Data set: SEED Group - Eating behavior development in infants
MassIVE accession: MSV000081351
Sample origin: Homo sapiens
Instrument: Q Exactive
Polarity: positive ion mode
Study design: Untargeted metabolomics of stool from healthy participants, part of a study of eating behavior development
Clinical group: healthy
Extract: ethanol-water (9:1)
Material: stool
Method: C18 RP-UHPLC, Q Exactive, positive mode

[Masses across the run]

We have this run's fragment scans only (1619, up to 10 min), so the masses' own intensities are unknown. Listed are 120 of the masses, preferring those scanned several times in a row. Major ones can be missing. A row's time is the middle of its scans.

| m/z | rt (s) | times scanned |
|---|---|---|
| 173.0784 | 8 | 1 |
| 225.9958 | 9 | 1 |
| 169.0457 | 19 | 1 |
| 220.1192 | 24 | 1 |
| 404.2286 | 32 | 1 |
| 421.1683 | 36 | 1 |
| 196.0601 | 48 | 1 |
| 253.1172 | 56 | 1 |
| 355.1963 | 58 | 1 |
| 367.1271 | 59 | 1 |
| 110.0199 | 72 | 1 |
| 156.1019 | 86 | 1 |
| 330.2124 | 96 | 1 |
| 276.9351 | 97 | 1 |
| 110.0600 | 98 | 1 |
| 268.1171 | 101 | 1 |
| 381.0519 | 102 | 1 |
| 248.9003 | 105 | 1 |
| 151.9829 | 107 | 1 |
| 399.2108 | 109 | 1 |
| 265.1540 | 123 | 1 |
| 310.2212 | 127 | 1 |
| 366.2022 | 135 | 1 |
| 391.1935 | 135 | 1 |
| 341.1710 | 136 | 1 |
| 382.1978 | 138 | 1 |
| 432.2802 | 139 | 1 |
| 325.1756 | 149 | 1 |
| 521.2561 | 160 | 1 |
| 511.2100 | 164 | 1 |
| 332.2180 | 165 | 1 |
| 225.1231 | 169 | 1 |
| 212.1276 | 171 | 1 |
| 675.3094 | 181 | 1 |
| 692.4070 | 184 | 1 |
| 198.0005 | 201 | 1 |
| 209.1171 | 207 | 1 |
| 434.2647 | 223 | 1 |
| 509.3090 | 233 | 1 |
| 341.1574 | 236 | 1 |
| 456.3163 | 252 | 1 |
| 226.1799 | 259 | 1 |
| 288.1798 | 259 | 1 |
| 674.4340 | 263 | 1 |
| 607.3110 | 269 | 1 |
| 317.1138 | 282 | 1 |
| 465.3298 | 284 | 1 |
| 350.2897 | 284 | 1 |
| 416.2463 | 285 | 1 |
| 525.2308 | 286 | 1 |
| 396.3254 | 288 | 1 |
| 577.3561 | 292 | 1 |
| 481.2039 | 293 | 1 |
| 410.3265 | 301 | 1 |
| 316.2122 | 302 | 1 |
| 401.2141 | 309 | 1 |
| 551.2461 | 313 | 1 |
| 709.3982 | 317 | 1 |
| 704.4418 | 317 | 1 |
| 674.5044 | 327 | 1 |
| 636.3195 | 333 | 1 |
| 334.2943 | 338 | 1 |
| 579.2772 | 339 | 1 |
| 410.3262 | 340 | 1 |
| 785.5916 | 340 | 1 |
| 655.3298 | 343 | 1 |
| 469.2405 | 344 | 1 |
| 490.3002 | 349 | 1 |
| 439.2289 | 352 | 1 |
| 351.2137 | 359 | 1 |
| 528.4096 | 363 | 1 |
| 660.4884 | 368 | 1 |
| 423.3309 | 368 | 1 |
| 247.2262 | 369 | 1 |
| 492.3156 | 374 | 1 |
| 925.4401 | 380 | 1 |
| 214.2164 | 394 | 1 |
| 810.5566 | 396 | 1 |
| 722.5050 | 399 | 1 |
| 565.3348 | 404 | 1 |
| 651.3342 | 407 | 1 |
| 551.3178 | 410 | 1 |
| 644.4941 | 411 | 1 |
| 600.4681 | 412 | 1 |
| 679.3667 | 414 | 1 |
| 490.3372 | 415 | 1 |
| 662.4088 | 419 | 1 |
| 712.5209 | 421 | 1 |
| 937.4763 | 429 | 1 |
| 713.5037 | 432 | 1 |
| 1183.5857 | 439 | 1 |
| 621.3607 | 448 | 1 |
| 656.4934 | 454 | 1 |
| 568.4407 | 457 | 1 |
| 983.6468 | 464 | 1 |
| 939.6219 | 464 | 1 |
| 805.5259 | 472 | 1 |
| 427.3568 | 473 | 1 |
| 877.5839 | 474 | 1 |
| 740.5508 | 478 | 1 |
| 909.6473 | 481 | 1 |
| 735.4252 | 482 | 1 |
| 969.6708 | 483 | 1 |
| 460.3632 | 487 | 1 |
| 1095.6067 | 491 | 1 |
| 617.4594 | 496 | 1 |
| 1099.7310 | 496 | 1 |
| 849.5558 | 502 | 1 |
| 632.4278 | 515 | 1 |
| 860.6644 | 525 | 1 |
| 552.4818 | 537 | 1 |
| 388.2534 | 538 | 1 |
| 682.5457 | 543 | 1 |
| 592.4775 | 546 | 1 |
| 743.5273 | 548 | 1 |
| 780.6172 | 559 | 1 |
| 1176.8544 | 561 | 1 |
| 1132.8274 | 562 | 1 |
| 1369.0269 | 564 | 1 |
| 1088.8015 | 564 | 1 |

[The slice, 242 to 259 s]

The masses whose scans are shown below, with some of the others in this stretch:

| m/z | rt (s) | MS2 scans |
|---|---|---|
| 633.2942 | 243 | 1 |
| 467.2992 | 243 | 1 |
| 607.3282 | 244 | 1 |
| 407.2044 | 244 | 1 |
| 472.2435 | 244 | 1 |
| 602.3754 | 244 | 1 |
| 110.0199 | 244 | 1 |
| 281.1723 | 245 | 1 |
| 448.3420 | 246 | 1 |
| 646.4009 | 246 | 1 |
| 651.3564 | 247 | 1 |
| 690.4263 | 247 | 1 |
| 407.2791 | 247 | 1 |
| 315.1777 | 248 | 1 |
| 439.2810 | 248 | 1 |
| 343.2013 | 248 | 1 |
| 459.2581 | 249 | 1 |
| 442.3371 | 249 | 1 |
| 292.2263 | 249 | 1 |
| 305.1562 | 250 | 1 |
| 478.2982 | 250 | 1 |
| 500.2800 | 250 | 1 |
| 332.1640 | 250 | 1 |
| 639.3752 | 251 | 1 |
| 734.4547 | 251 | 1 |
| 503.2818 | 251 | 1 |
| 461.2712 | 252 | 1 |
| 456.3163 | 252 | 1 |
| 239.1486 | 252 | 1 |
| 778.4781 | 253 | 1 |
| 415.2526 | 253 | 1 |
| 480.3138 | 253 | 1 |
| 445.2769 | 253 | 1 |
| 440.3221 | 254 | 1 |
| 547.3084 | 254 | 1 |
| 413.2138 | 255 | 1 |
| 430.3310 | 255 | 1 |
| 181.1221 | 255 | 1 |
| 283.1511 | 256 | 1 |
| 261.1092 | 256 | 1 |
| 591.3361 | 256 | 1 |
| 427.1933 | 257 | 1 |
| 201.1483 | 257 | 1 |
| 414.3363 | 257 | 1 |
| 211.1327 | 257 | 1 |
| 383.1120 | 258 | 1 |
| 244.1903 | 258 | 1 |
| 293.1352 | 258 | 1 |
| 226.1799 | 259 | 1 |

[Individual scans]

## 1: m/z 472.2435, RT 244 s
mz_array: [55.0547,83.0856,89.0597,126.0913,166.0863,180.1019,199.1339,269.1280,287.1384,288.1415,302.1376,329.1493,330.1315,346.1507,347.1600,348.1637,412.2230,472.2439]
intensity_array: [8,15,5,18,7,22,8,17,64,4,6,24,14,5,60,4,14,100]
Ion C25H34N3O6+, likely [M+H]+ of C25H33N3O6; structure open. (p = 0.91). Class: Tetrapyrroles and derivatives.
Peak assignments:
- 55.0547 C4H7+
- 83.0856 C6H11+
- 126.0913 C7H12NO+
- 166.0863 C9H12NO2+
- 180.1019 C10H14NO2+
- 199.1339 C11H19O3+
- 269.1280 C16H17N2O2+
- 287.1384 C16H19N2O3+
- 302.1376 C17H20NO4+
- 329.1493 C18H21N2O4+
- 347.1600 C18H23N2O5+
- 412.2230 C23H30N3O4+
- 472.2439 precursor

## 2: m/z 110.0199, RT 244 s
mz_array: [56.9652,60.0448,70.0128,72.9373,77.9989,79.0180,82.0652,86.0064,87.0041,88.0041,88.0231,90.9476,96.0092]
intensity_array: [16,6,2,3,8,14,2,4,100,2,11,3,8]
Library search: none. No confident formula.

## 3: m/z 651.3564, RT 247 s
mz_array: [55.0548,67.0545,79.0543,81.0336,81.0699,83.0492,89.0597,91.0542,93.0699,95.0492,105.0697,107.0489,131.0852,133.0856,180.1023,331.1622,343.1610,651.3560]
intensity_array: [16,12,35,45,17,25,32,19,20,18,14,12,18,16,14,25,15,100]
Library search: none. No confident formula. Fragments with one fitting formula: 131.0852 C10H11+, 105.0697 C8H9+, 95.0492 C6H7O+, 93.0699 C7H9+, 91.0542 C7H7+, 89.0597 C4H9O2+, 83.0492 C5H7O+, 81.0699 C6H9+, 81.0336 C5H5O+, 79.0543 C6H7+, 67.0545 C5H7+, 55.0548 C4H7+.

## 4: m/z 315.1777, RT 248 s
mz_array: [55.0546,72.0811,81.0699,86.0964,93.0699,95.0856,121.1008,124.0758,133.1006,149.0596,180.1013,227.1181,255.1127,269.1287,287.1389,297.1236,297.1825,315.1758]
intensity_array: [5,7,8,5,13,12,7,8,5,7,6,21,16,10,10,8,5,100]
Probably not a sample metabolite as such: calcium adduct ion, CaC14H31N2OS+. (p = 0.59)

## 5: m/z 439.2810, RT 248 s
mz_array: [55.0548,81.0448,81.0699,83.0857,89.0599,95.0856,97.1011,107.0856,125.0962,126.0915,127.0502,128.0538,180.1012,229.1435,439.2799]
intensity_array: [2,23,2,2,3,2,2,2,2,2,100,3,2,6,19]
Tentative composition C26H40NaO4+. Another ion of the same compound would help confirm this. Some main peaks are unassigned, so the spectrum may be mixed.

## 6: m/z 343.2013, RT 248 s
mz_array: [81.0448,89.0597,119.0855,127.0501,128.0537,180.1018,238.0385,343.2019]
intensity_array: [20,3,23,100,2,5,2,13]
Tentative composition C20H27N2O3+. (p = 0.89).
Peak assignments:
- 81.0448 C4H5N2+
- 119.0855 C9H11+
- 127.0501 C5H7N2O2+
- 180.1018 C10H14NO2+
- 343.2019 precursor

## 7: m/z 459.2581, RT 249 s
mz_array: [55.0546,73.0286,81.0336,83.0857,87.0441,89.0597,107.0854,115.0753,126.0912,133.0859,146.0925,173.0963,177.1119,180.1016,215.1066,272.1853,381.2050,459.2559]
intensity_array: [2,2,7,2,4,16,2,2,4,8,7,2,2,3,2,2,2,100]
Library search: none. No confident formula. Fragments with one fitting formula: 107.0854 C8H11+, 89.0597 C4H9O2+, 87.0441 C4H7O2+, 83.0857 C6H11+, 81.0336 C5H5O+, 73.0286 C3H5O2+, 55.0546 C4H7+.

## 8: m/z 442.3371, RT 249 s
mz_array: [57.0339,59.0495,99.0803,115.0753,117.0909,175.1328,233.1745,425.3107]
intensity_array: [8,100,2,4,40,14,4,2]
[M+NH4]+ of C21H44O8, probably PPG (7), CC(O)COC(C)COC(C)COC(C)COC(C)COC(C)COC(C)CO. (p = 0.86). Class: Organooxygen compounds.
Ranked candidates for C21H44O8 [M+NH4]+:
- 0.86 PPG (7), CC(O)COC(C)COC(C)COC(C)COC(C)COC(C)COC(C)CO
- 0.03 CC(O)COCC(C)OCC(C)OCC(C)OCC(C)OCC(C)OCC(C)O
- 0.11 not listed
Peak assignments:
- 57.0339 C3H5O+
- 59.0495 C3H7O+
- 115.0753 C6H11O2+
- 117.0909 C6H13O2+
- 175.1328 C9H19O3+
- 233.1745 C12H25O4+

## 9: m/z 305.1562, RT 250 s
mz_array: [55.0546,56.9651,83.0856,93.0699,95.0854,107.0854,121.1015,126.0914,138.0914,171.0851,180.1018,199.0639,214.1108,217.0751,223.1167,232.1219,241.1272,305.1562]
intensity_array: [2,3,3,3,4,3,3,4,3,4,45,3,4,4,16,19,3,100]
The ion is C12H26NaO7+. Another ion of the same compound would help confirm this.

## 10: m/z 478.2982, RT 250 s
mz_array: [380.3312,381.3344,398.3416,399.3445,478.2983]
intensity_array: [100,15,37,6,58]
The ion is C21H45NNaO9+. Another ion of the same compound would help confirm this. Some main peaks are unassigned, so the spectrum may be mixed.

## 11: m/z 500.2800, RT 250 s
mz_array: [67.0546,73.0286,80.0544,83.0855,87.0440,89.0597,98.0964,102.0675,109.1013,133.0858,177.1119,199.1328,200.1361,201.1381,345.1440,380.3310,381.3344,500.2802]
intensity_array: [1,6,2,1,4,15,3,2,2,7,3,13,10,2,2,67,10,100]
Tentative composition C27H43NNaO4S+. Another ion of the same compound would help confirm this.

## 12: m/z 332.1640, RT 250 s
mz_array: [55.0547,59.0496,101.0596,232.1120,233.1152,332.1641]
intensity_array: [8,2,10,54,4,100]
Ion C22H22NO2+, likely [M]+ of C22H22NO2; structure open. (p = 0.88).
Ranked candidates for C22H22NO2 [M]+:
- 0.48 5-(3,5-diphenylpyridin-1-ium-1-yl)pentanoic acid, O=C(O)CCCC[n+]1cc(-c2ccccc2)cc(-c2ccccc2)c1
- 0.06 O=C(O)CCCC[n+]1ccc(C=Cc2cccc3ccccc23)cc1 (in silico)
- 0.46 not listed
Peak assignments:
- 55.0547 C4H7+
- 101.0596 C5H9O2+
- 232.1120 C17H14N+
- 332.1641 precursor

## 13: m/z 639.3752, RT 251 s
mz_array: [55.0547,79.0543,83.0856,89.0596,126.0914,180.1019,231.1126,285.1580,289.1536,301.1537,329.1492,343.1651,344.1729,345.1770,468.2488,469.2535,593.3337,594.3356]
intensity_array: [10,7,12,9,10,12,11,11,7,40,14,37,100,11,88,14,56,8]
Tentative composition C35H51N4O7+. (p = 0.77). Class: Tetrapyrroles and derivatives.
Peak assignments:
- 55.0547 C4H7+
- 79.0543 C6H7+
- 83.0856 C6H11+
- 126.0914 C7H12NO+
- 180.1019 C10H14NO2+
- 231.1126 C13H15N2O2+
- 285.1580 C14H23NO5+•
- 289.1536 C16H21N2O3+
- 301.1537 C17H21N2O3+
- 329.1492 C18H21N2O4+
- 343.1651 C19H23N2O4+
- 344.1729 C19H24N2O4+•
- 468.2488 C26H34N3O5+
- 593.3337 C33H45N4O6+

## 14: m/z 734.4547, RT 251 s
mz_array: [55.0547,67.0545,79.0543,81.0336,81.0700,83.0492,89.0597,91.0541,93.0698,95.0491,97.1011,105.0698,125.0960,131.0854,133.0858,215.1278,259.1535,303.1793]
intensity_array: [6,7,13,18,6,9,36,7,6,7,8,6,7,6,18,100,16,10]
Ion C33H68NO16+, likely [M+NH4]+ of C33H64O16; structure open. A better scan would help confirm this. (p = 0.74).
Peak assignments:
- 55.0547 C4H7+
- 67.0545 C5H7+
- 79.0543 C6H7+
- 81.0336 C5H5O+
- 81.0700 C6H9+
- 83.0492 C5H7O+
- 89.0597 C4H9O2+
- 91.0541 C7H7+
- 93.0698 C7H9+
- 95.0491 C6H7O+
- 97.1011 C7H13+
- 105.0698 C8H9+
- 125.0960 C8H13O+
- 131.0854 C10H11+
- 215.1278 C11H19O4+
- 259.1535 C13H23O5+
- 303.1793 C15H27O6+

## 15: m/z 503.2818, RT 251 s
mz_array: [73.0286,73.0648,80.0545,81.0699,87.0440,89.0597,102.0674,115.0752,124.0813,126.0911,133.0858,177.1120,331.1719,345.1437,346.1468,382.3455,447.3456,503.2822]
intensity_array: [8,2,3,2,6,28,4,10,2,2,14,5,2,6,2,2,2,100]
Tentative composition C23H44NaO10+. Another ion of the same compound would help confirm this. (p = 0.70).
Peak assignments:
- 73.0286 C3H5O2+
- 73.0648 C4H9O+
- 81.0699 C6H9+
- 87.0440 C4H7O2+
- 89.0597 C4H9O2+
- 115.0752 C6H11O2+
- 177.1120 C8H17O4+
- 331.1719 C14H28NaO7+
- 503.2822 precursor

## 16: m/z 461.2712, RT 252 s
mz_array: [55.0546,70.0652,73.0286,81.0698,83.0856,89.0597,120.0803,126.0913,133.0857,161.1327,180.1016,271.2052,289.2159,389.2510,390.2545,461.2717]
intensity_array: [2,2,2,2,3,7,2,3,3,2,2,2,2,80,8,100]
Ion C21H42NaO9+, likely [M+Na]+ of C21H42O9; structure open. A better scan would help confirm this. (p = 0.89).
Ranked candidates for C21H42O9 [M+Na]+:
- 0.31 CCCCCCOCCOCCOCCOCCOCCOCCOCCC(=O)O
- 0.14 CC(O)COC(C)COC(C)COC(C)COC(C)COC(C)COCCC(=O)O
- 0.55 not listed
Peak assignments:
- 89.0597 C4H9O2+
- 389.2510 C18H38NaO7+
- 461.2717 precursor

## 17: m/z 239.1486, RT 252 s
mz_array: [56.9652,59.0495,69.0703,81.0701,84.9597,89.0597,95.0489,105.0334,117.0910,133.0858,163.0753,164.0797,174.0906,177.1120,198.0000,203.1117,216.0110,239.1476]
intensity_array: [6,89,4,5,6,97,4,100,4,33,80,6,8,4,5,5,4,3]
Tentatively pentaethylene glycol, OCCOCCOCCOCCOCCO (C10H22O6, [M+H]+). (p = 0.52).
Ranked candidates for C10H22O6 [M+H]+:
- 0.52 pentaethylene glycol, OCCOCCOCCOCCOCCO
- 0.48 not listed
Peak assignments:
- 59.0495 C3H7O+
- 69.0703 C5H9+
- 81.0701 C6H9+
- 89.0597 C4H9O2+
- 95.0489 C6H7O+
- 105.0334 C7H5O+
- 117.0910 C6H13O2+
- 239.1476 precursor

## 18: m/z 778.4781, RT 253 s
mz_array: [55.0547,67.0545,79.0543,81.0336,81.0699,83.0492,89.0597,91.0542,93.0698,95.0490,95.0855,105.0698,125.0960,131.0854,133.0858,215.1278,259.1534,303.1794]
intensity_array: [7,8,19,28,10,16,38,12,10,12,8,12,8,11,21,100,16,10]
Ion C35H72NO17+, likely [M+NH4]+ of C35H68O17; structure open. (p = 0.76).
Ranked candidates for C35H68O17 [M+NH4]+:
- 0.22 O=C(O)CCCCCCCC(=O)OCCOCCOCCOCCOCCOCCOCCOCCOCCOCCOCCOCCOCCO (in silico)
- 0.78 not listed
Peak assignments:
- 55.0547 C4H7+
- 67.0545 C5H7+
- 79.0543 C6H7+
- 81.0336 C5H5O+
- 81.0699 C6H9+
- 83.0492 C5H7O+
- 89.0597 C4H9O2+
- 91.0542 C7H7+
- 93.0698 C7H9+
- 95.0490 C6H7O+
- 95.0855 C7H11+
- 105.0698 C8H9+
- 125.0960 C8H13O+
- 131.0854 C10H11+
- 215.1278 C11H19O4+
- 259.1534 C13H23O5+
- 303.1794 C15H27O6+

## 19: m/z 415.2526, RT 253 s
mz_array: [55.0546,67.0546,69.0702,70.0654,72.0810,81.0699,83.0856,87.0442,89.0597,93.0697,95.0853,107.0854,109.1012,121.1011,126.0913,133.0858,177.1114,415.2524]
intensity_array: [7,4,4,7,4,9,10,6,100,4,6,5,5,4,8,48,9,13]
Ion C18H39O10+, likely [M+H]+ of C18H38O10; structure open. (p = 0.71).
Ranked candidates for C18H38O10 [M+H]+:
- 0.36 Nonaethylene glycol, OCCOCCOCCOCCOCCOCCOCCOCCOCCO
- 0.64 not listed
Peak assignments:
- 55.0546 C4H7+
- 69.0702 C5H9+
- 81.0699 C6H9+
- 83.0856 C6H11+
- 87.0442 C4H7O2+
- 89.0597 C4H9O2+
- 93.0697 C7H9+
- 95.0853 C7H11+
- 107.0854 C8H11+
- 109.1012 C8H13+
- 121.1011 C9H13+
- 177.1114 C8H17O4+
- 415.2524 precursor

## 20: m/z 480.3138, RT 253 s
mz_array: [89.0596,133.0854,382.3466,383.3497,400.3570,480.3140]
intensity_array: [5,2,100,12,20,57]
Ion C27H46NO4S+, likely [M+H]+ of C27H45NO4S; structure open. (p = 0.78). Class: Steroids and steroid derivatives.
Peak assignments:
- 382.3466 C27H44N+
- 400.3570 C27H46NO+
- 480.3140 precursor

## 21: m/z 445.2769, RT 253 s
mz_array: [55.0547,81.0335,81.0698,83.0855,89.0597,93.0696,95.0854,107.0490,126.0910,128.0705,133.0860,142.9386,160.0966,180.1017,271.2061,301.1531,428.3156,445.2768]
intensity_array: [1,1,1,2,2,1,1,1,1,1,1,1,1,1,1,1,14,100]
The ion is C21H42NaO8+. Another ion of the same compound would help confirm this.

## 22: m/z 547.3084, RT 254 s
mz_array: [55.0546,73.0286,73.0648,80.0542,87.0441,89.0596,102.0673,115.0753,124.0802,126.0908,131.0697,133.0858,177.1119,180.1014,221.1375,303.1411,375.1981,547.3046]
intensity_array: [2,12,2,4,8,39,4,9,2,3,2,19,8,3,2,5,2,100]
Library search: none. No confident formula. Fragments with one fitting formula: 89.0596 C4H9O2+, 87.0441 C4H7O2+, 73.0648 C4H9O+, 73.0286 C3H5O2+, 55.0546 C4H7+.

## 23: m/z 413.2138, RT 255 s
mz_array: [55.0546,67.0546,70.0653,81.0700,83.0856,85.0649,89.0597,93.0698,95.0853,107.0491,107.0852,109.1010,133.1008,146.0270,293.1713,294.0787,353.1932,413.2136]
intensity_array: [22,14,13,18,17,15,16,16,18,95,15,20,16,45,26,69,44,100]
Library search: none. No confident formula. Precursor loses C2H4O2 to 353.1932. Fragments with one fitting formula: 109.1010 C8H13+, 107.0852 C8H11+, 95.0853 C7H11+, 93.0698 C7H9+, 89.0597 C4H9O2+, 85.0649 C5H9O+, 83.0856 C6H11+, 81.0700 C6H9+, 70.0653 C4H8N+, 67.0546 C5H7+, 55.0546 C4H7+.

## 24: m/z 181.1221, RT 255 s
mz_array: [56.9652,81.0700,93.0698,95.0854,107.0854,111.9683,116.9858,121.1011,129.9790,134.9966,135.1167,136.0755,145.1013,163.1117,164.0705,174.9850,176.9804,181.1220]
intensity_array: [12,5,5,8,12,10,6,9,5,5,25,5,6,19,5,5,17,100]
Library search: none. No confident formula. Precursor loses H2O to 163.1117, 2 H2O to 145.1013, CH2O2 to 135.1167, C2H4O2 to 121.1011. Fragments with one fitting formula: 135.1167 C10H15+, 121.1011 C9H13+, 107.0854 C8H11+, 95.0854 C7H11+, 93.0698 C7H9+, 81.0700 C6H9+.

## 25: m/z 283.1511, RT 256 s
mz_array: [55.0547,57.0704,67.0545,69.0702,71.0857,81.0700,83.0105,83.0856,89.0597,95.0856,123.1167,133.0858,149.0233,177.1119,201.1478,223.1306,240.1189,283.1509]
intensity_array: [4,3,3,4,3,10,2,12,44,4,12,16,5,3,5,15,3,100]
Tentative composition C13H24NaO5+. (p = 0.83).
Peak assignments:
- 55.0547 C4H7+
- 57.0704 C4H9+
- 67.0545 C5H7+
- 69.0702 C5H9+
- 71.0857 C5H11+
- 81.0700 C6H9+
- 83.0105 C2H4NaO2+
- 83.0856 C6H11+
- 89.0597 C4H9O2+
- 95.0856 C7H11+
- 123.1167 C9H15+
- 177.1119 C8H17O4+
- 201.1478 C11H21O3+
- 223.1306 C11H20NaO3+
- 283.1509 precursor

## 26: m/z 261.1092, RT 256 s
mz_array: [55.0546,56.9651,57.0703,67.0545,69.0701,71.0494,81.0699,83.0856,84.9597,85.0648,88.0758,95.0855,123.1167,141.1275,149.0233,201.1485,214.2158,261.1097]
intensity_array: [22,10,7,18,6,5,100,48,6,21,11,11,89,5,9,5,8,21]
Tentative composition C13H18NaO4+. (p = 0.51).
Peak assignments:
- 55.0546 C4H7+
- 57.0703 C4H9+
- 67.0545 C5H7+
- 69.0701 C5H9+
- 71.0494 C4H7O+
- 81.0699 C6H9+
- 83.0856 C6H11+
- 85.0648 C5H9O+
- 95.0855 C7H11+
- 123.1167 C9H15+
- 141.1275 C9H17O+
- 149.0233 C8H5O3+
- 261.1097 precursor

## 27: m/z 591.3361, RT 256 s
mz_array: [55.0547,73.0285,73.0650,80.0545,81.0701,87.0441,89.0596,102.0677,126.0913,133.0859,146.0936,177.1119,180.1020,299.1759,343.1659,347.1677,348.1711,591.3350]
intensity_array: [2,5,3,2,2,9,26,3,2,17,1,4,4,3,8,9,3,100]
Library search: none. No confident formula. Fragments with one fitting formula: 126.0913 C7H12NO+, 89.0596 C4H9O2+, 87.0441 C4H7O2+, 81.0701 C6H9+, 73.0650 C4H9O+, 73.0285 C3H5O2+, 55.0547 C4H7+.

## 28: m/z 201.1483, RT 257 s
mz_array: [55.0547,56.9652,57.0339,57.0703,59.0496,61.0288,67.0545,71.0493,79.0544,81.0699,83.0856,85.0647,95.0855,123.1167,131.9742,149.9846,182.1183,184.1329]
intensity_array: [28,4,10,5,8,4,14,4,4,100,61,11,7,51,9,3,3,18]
Ion C11H21O3+, likely [M+H]+ of C11H20O3; structure open. (p = 0.88).
Peak assignments:
- 55.0547 C4H7+
- 57.0339 C3H5O+
- 57.0703 C4H9+
- 59.0496 C3H7O+
- 61.0288 C2H5O2+
- 67.0545 C5H7+
- 71.0493 C4H7O+
- 81.0699 C6H9+
- 83.0856 C6H11+
- 85.0647 C5H9O+
- 95.0855 C7H11+
- 123.1167 C9H15+

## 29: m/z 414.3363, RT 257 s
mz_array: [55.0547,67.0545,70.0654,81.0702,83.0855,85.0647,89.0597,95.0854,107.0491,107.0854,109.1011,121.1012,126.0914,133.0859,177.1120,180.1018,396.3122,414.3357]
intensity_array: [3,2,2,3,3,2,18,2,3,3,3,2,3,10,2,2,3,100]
Tentative composition C27H44NO2+. (p = 0.59).
Ranked candidates for C27H43NO2 [M+H]+:
- 0.09 CC(C)CCCC(C)C1CCC2C3CC(=O)OC(C)(CCC=CC#N)C3CCC12C
- 0.03 CC(=CCC=CC#N)C1CCC2(C)C(C(C)CCCC(C)C)CCC2C1CC(=O)O
- 0.88 not listed
Peak assignments:
- 55.0547 C4H7+
- 67.0545 C5H7+
- 70.0654 C4H8N+
- 81.0702 C6H9+
- 83.0855 C6H11+
- 85.0647 C5H9O+
- 95.0854 C7H11+
- 107.0491 C7H7O+
- 107.0854 C8H11+
- 109.1011 C8H13+
- 121.1012 C9H13+
- 126.0914 C7H12NO+
- 180.1018 C10H14NO2+
- 414.3357 precursor

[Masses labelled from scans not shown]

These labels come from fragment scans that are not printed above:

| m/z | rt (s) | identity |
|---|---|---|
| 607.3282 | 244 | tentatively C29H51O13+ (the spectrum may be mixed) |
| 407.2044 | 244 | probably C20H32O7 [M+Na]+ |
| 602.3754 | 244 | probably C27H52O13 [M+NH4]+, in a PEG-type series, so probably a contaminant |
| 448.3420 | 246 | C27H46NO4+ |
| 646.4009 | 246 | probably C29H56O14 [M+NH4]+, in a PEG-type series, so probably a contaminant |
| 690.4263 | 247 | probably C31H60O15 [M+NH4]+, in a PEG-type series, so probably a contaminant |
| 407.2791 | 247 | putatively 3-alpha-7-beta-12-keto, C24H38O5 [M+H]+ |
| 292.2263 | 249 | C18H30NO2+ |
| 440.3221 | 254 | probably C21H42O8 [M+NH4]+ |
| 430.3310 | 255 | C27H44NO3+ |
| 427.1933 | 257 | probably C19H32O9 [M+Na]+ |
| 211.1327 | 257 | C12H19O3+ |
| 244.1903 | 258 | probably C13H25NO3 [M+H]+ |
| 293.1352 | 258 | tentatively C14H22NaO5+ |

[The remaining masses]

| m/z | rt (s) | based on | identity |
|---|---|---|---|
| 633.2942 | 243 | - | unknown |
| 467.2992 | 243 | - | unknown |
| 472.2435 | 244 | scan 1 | probably C25H33N3O6 [M+H]+ |
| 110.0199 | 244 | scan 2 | unknown |
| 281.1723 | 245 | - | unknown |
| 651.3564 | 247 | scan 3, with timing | probably [M+Na]+ of the molecule that gives 646.4009 (C29H56O14), in a PEG-type series, so probably a contaminant |
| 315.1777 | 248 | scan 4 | probably a calcium adduct ion |
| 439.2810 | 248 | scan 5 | tentatively C26H40NaO4+ (the spectrum may be mixed) |
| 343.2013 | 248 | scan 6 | tentatively C20H27N2O3+ |
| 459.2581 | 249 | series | probably a PEG-type polymer or detergent, one of a series 44.026 Da apart in neutral mass |
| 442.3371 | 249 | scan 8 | likely PPG (7), C21H44O8 [M+NH4]+, usually a lab contaminant |
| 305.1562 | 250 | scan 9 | probably C12H26NaO7+ |
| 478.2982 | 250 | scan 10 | probably C21H45NNaO9+ (the spectrum may be mixed) |
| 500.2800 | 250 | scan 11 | tentatively C27H43NNaO4S+ |
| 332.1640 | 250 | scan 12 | probably C22H22NO2 [M]+ |
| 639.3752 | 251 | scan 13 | tentatively C35H51N4O7+ |
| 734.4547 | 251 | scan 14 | probably C33H64O16 [M+NH4]+, in a PEG-type series, so probably a contaminant |
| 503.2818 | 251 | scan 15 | tentatively C23H44NaO10+ |
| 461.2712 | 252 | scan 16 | probably C21H42O9 [M+Na]+ |
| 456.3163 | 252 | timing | probably [M+NH4]+ of the molecule that gives 461.2712 (C21H42O9) |
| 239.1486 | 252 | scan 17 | tentatively pentaethylene glycol, C10H22O6 [M+H]+, usually a lab contaminant |
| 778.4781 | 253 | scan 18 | probably C35H68O17 [M+NH4]+, in a PEG-type series, so probably a contaminant |
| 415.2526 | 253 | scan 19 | probably C18H38O10 [M+H]+ |
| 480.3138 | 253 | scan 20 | probably C27H45NO4S [M+H]+ |
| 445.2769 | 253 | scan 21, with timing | probably [M+Na]+ of the molecule that gives 440.3221 (C21H42O8) |
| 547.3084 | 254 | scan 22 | unknown |
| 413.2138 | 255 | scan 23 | unknown |
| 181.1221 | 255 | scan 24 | unknown |
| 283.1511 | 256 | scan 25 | tentatively C13H24NaO5+ |
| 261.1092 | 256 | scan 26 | tentatively C13H18NaO4+ |
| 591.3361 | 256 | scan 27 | unknown |
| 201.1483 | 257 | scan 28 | probably C11H20O3 [M+H]+ |
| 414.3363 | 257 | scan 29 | tentatively C27H44NO2+ |
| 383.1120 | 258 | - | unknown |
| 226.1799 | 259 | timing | probably [M+H-H2O]+ of the molecule that gives 244.1903 (C13H25NO3) |

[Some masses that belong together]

- At 246 s, 2 masses probably come from one molecule, C29H56O14, in a PEG-type series, so probably a contaminant: 646.4009 [M+NH4]+ and 651.3564 [M+Na]+.
- At 252 s, 2 masses probably come from one molecule, C21H42O9: 461.2712 [M+Na]+ and 456.3163 [M+NH4]+.
- At 254 s, 2 masses probably come from one molecule, C21H42O8: 440.3221 [M+NH4]+ and 445.2769 [M+Na]+.
- At 258 s, 2 masses probably come from one molecule, C13H25NO3: 244.1903 [M+H]+ and 226.1799 [M+H-H2O]+.